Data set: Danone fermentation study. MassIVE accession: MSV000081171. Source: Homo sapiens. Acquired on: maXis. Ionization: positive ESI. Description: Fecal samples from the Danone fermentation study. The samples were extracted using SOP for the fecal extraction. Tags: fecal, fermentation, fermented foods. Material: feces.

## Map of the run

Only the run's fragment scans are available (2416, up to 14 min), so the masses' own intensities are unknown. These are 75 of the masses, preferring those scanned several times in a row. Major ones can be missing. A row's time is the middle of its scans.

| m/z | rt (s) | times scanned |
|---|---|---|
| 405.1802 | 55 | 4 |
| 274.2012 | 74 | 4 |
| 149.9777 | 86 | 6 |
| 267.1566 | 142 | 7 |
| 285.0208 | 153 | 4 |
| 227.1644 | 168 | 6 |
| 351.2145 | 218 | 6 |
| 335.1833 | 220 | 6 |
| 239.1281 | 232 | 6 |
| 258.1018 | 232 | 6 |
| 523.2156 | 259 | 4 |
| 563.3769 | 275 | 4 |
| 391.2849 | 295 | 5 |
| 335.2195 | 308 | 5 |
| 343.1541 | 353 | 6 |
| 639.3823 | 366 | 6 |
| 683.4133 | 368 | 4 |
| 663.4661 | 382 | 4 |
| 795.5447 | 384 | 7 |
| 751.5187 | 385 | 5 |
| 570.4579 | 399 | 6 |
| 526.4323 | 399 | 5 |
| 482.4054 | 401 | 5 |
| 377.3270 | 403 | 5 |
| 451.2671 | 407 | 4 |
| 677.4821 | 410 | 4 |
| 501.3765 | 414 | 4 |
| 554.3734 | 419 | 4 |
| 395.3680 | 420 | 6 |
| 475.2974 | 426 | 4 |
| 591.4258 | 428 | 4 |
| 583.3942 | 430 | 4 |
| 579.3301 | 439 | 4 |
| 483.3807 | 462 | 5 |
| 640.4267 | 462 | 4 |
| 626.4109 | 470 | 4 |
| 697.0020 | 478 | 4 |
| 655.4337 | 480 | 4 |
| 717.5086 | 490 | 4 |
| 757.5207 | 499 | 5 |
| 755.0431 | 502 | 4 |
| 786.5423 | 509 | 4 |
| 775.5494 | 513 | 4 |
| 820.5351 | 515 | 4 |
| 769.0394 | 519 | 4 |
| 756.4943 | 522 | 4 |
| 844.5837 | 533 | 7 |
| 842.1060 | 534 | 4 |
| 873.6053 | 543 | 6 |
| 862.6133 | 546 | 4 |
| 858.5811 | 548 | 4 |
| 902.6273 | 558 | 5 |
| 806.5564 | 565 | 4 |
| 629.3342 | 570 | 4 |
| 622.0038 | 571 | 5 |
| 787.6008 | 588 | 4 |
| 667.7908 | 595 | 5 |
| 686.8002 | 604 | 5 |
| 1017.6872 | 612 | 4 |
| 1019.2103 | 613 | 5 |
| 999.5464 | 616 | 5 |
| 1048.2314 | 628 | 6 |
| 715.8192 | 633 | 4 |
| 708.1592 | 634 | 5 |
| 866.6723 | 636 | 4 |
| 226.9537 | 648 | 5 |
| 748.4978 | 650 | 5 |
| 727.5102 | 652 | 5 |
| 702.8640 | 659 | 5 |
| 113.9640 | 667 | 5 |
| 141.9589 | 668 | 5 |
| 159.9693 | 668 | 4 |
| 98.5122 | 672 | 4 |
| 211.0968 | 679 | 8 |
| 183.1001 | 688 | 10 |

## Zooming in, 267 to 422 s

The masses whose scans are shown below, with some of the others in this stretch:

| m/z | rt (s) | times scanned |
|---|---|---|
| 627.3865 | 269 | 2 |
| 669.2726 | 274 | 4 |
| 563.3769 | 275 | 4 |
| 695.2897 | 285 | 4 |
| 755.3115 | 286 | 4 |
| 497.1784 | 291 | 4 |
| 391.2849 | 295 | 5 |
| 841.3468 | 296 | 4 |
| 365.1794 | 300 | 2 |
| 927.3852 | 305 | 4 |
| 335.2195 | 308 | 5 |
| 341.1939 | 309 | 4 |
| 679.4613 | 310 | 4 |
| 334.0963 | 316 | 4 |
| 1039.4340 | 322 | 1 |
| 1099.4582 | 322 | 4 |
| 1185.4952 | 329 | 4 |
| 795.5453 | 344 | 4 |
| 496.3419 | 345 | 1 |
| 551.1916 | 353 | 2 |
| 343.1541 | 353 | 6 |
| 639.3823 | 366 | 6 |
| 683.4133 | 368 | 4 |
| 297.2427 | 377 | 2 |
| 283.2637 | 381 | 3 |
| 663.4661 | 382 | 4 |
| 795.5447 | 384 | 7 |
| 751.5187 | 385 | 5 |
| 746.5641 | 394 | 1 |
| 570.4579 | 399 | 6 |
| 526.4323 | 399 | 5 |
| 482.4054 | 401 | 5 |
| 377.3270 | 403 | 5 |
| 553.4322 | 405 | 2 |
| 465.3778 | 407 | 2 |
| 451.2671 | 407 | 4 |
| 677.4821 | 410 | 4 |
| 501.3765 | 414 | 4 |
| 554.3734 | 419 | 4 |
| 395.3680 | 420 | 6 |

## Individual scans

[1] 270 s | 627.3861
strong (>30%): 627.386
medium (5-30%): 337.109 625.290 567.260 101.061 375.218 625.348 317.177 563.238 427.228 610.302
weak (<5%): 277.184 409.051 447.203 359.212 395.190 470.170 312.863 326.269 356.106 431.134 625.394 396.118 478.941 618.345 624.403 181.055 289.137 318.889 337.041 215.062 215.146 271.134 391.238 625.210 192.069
Best ion formula, uncertain: C35H56NaO8+. A better scan would help confirm this.

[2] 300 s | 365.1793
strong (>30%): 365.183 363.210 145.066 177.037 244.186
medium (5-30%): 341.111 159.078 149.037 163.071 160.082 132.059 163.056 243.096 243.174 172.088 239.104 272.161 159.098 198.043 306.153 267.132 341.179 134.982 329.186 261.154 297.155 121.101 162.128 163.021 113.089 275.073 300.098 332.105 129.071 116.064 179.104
By mass alone: 162.128 C11H16N+, 121.101 C9H13+.

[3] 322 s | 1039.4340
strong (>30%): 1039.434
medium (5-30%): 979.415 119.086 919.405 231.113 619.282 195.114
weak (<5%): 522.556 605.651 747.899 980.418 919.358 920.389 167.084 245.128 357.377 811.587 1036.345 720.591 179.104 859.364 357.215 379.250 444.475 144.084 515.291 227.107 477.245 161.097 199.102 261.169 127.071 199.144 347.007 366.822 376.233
Neutral losses: C2H4O2 to 979.415. By mass alone: 119.086 C9H11+.

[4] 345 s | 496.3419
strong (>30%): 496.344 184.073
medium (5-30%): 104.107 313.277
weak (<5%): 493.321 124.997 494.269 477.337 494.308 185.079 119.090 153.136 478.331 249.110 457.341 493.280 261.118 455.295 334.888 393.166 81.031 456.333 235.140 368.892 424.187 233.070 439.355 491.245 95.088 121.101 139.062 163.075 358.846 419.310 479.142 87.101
[M+H]+ of LPC 16:0, C24H50NO7P (rule-based lipid annotation).
Peaks:
104.107: C5H14NO+
121.101: C9H13+
163.075: C10H11O2+
184.073: C5H15NO4P+
313.277: C22H35N+•
478.331: C24H49NO6P+ loss of H2O
496.344: C24H51NO7P+ (precursor)

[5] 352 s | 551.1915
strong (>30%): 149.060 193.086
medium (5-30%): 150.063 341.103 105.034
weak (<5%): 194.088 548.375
C30H31O10+; most likely C30H30O10 as [M+H]+. No structure assigned. Confidence 0.98. Class: Benzene and substituted derivatives.
Peaks:
105.034: C7H5O+
149.060: C9H9O2+
193.086: C11H13O3+
341.103: C19H17O6+
Structure candidates for C30H30O10 [M+H]+, most likely first:
O=C(OCCOCCOC(=O)c1ccccc1C(=O)OCCOCCOC(=O)c1ccccc1)c1ccccc1 (in silico): 0.22
other: 0.78

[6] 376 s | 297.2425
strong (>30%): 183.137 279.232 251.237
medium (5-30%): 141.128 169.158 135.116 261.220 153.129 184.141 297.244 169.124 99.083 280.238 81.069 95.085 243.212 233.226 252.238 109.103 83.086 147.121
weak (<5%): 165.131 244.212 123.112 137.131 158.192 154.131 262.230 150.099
Composition C18H33O3+; not identified further. Confidence 1.00.
Peaks:
81.069: C6H9+
83.086: C6H11+
95.085: C7H11+
141.128: C9H17O+
169.158: C11H21O+
183.137: C11H19O2+
233.226: C17H29+ loss of CH2O2 + H2O
251.237: C17H31O+ loss of CH2O2
261.220: C18H29O+ loss of 2 H2O
279.232: C18H31O2+ loss of H2O
297.244: C18H33O3+ (precursor)

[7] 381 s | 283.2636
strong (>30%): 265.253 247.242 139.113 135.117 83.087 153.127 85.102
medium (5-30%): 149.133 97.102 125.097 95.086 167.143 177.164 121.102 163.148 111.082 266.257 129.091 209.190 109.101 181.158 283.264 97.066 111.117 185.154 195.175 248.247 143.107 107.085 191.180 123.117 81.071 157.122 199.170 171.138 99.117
Composition C18H35O2+; not identified further. Confidence 1.00.
Peaks:
81.071: C6H9+
95.086: C7H11+
97.102: C7H13+
99.117: C7H15+
107.085: C8H11+
109.101: C8H13+
111.117: C8H15+
121.102: C9H13+
123.117: C9H15+
125.097: C8H13O+
129.091: C7H13O2+
135.117: C10H15+
139.113: C9H15O+
143.107: C8H15O2+
149.133: C11H17+
153.127: C10H17O+
157.122: C9H17O2+
167.143: C11H19O+
171.138: C10H19O2+
181.158: C12H21O+
185.154: C11H21O2+ loss of C7H14
195.175: C13H23O+ loss of C5H12O
199.170: C12H23O2+ loss of C6H12
209.190: C14H25O+ loss of C4H10O
247.242: C18H31+ loss of 2 H2O
265.253: C18H33O+ loss of H2O
283.264: C18H35O2+ (precursor)

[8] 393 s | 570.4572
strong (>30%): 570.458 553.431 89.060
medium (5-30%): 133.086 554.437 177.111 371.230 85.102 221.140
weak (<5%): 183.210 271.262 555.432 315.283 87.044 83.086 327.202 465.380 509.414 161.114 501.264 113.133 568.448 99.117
C29H64NO9+; most likely C29H60O9 as [M+NH4]+. No structure assigned. Confidence 0.96. Class: Organooxygen compounds.
Peaks:
83.086: C6H11+
87.044: C4H7O2+
89.060: C4H9O2+
133.086: C6H13O3+
177.111: C8H17O4+
183.210: C13H27+
221.140: C13H19NO2+•
271.262: C17H35O2+
327.202: C14H31O8+
465.380: C25H53O7+
553.431: C29H61O9+ loss of NH3
570.458: C29H64NO9+ (precursor)
Structure candidates for C29H60O9 [M+NH4]+, most likely first:
CCCCCCCCCCCCCOCCOCCOCCOCCOCCOCCOCCOCCO: 0.33
CC(C)CCCCCCCCCCOCCOCCOCCOCCOCCOCCOCCOCCO: 0.07
other: 0.60

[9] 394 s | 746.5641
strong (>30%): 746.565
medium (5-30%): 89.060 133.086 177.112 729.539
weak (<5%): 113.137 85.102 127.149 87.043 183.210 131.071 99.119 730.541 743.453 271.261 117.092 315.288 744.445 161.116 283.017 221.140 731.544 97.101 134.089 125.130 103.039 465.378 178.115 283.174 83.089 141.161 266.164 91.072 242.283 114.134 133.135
C37H80NO13+; most likely C37H76O13 as [M+NH4]+. No structure assigned. Confidence 0.94. Class: Organooxygen compounds.
Peaks:
85.102: C6H13+
87.043: C4H7O2+
89.060: C4H9O2+
97.101: C7H13+
103.039: C4H7O3+
127.149: C9H19+
133.086: C6H13O3+
161.116: C8H17O3+
177.112: C8H17O4+
183.210: C13H27+
242.283: C16H36N+
271.261: C17H35O2+
283.174: C12H27O7+
315.288: C19H39O3+
465.378: C25H53O7+
729.539: C37H77O13+ loss of NH3
746.565: C37H80NO13+ (precursor)
Structure candidates for C37H76O13 [M+NH4]+, most likely first:
CCCCCCCCCCCCCOCCOCCOCCOCCOCCOCCOCCOCCOCCOCCOCCOCCO: 0.34
CC(C)CCCCCCCCCCOCCOCCOCCOCCOCCOCCOCCOCCOCCOCCOCCOCCO: 0.06
other: 0.60

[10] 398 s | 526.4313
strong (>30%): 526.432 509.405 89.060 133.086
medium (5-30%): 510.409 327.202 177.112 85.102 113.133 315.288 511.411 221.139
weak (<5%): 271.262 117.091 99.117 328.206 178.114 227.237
C27H60NO8+; most likely C27H56O8 as [M+NH4]+. No structure assigned. Confidence 0.92. Class: Organooxygen compounds.
Peaks:
85.102: C6H13+
113.133: C8H17+
271.262: C17H35O2+
327.202: C14H31O8+
509.405: C27H57O8+ loss of NH3
526.432: C27H60NO8+ (precursor)
Structure candidates for C27H56O8 [M+NH4]+, most likely first:
CCCCCCCCCCCCCOCCOCCOCCOCCOCCOCCOCCO: 0.23
CC(C)CCCCCCCCCCOCCOCCOCCOCCOCCOCCOCCO: 0.16
other: 0.61

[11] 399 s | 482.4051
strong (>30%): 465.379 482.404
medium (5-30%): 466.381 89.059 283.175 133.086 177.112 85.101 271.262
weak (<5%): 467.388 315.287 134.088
C25H56NO7+; most likely C25H52O7 as [M+NH4]+. No structure assigned. Confidence 0.90. Class: Organooxygen compounds.
Peaks:
85.101: C6H13+
283.175: C12H27O7+
465.379: C25H53O7+ loss of NH3
482.404: C25H56NO7+ (precursor)
Structure candidates for C25H52O7 [M+NH4]+, most likely first:
CCCCCCCCCCCCCOCCOCCOCCOCCOCCOCCO: 0.33
CC(C)CCCCCCCCCCOCCOCCOCCOCCOCCOCCO: 0.15
other: 0.52

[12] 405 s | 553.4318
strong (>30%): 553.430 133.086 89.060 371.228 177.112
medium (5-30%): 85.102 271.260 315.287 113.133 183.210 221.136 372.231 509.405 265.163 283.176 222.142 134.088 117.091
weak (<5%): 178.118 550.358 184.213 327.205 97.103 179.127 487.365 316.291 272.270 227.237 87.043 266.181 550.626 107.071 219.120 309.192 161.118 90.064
C29H61O9+; most likely C29H60O9 as [M+H]+. No structure assigned. Confidence 0.97. Class: Organooxygen compounds.
Peaks:
85.102: C6H13+
89.060: C4H9O2+
113.133: C8H17+
117.091: C6H13O2+
133.086: C6H13O3+
177.112: C8H17O4+
179.127: C8H19O4+
183.210: C13H27+
227.237: C15H31O+
265.163: C12H25O6+
283.176: C12H27O7+
315.287: C19H39O3+
371.228: C16H35O9+
487.365: C27H51O7+
509.405: C27H57O8+ loss of C2H4O
553.430: C29H61O9+ (precursor)
Structure candidates for C29H60O9 [M+H]+, most likely first:
CCCCCCCCCCCCCOCCOCCOCCOCCOCCOCCOCCOCCO: 0.36
CC(C)CCCCCCCCCCOCCOCCOCCOCCOCCOCCOCCOCCO: 0.05
other: 0.59

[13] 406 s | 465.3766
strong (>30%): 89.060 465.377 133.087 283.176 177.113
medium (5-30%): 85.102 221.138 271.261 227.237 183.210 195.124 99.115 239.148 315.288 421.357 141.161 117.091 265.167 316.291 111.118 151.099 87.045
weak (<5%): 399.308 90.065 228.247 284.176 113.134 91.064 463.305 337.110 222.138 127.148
C25H53O7+; most likely C25H52O7 as [M+H]+. No structure assigned. Confidence 0.98.
Peaks:
117.091: C6H13O2+
183.210: C13H27+
227.237: C15H31O+
239.148: C10H23O6+
271.261: C17H35O2+
283.176: C12H27O7+
315.288: C19H39O3+
399.308: C23H43O5+
465.377: C25H53O7+ (precursor)
Structure candidates for C25H52O7 [M+H]+, most likely first:
CCCCCCCCCCCCCOCCOCCOCCOCCOCCOCCO: 0.34
CC(C)CCCCCCCCCCOCCOCCOCCOCCOCCOCCO: 0.13
other: 0.53

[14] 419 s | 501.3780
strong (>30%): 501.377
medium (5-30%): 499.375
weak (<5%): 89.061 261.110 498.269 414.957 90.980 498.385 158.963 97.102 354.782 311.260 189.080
Best ion formula, uncertain: C26H54NaO7+. This ion alone may not settle the call.

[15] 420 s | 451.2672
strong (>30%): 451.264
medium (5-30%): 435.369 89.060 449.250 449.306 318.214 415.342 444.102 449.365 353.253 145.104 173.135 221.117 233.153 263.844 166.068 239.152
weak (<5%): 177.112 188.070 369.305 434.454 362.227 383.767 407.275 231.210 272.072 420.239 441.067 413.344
Best ion formula, uncertain: C23H40NaO7+. This ion alone may not settle the call.

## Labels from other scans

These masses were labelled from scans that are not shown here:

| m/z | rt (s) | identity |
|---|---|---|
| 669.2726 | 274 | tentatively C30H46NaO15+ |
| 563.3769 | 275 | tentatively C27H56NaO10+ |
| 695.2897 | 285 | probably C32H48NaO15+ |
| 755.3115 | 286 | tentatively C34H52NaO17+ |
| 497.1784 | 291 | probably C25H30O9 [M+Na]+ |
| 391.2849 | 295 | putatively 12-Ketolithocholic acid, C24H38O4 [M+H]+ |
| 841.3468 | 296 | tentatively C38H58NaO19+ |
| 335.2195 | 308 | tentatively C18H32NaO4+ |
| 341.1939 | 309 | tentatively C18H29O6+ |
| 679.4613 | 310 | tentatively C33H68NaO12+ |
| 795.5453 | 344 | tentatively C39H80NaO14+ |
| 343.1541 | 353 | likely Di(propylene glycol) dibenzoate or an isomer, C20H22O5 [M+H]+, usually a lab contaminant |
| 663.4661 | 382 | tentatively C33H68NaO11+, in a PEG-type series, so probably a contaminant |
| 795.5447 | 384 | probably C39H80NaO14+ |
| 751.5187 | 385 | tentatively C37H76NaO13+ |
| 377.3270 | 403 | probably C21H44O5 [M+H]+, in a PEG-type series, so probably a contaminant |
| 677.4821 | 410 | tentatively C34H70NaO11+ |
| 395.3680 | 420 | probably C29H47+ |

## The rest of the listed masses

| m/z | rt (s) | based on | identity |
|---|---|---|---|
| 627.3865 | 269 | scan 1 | tentatively C35H56NaO8+ |
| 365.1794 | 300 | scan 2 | unknown |
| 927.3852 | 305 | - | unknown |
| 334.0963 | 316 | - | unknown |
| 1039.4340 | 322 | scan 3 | unknown |
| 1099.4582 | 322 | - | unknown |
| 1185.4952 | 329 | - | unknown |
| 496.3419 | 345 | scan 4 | LPC 16:0, C24H50NO7P [M+H]+ |
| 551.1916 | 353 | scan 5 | probably C30H30O10 [M+H]+ |
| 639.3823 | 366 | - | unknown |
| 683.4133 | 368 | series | probably a PEG-type polymer or detergent, in a series with steps of C2H4O |
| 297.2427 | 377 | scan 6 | C18H33O3+ |
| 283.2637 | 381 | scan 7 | C18H35O2+ |
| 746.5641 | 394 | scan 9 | probably C37H76O13 [M+NH4]+, in a PEG-type series, so probably a contaminant |
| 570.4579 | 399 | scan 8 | probably C29H60O9 [M+NH4]+, in a PEG-type series, so probably a contaminant |
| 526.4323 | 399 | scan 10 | probably C27H56O8 [M+NH4]+, in a PEG-type series, so probably a contaminant |
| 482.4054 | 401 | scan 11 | probably C25H52O7 [M+NH4]+, in a PEG-type series, so probably a contaminant |
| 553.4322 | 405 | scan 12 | probably C29H60O9 [M+H]+, in a PEG-type series, so probably a contaminant |
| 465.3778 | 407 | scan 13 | probably C25H52O7 [M+H]+, in a PEG-type series, so probably a contaminant |
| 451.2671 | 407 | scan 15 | tentatively C23H40NaO7+ |
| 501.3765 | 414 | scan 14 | tentatively C26H54NaO7+ |
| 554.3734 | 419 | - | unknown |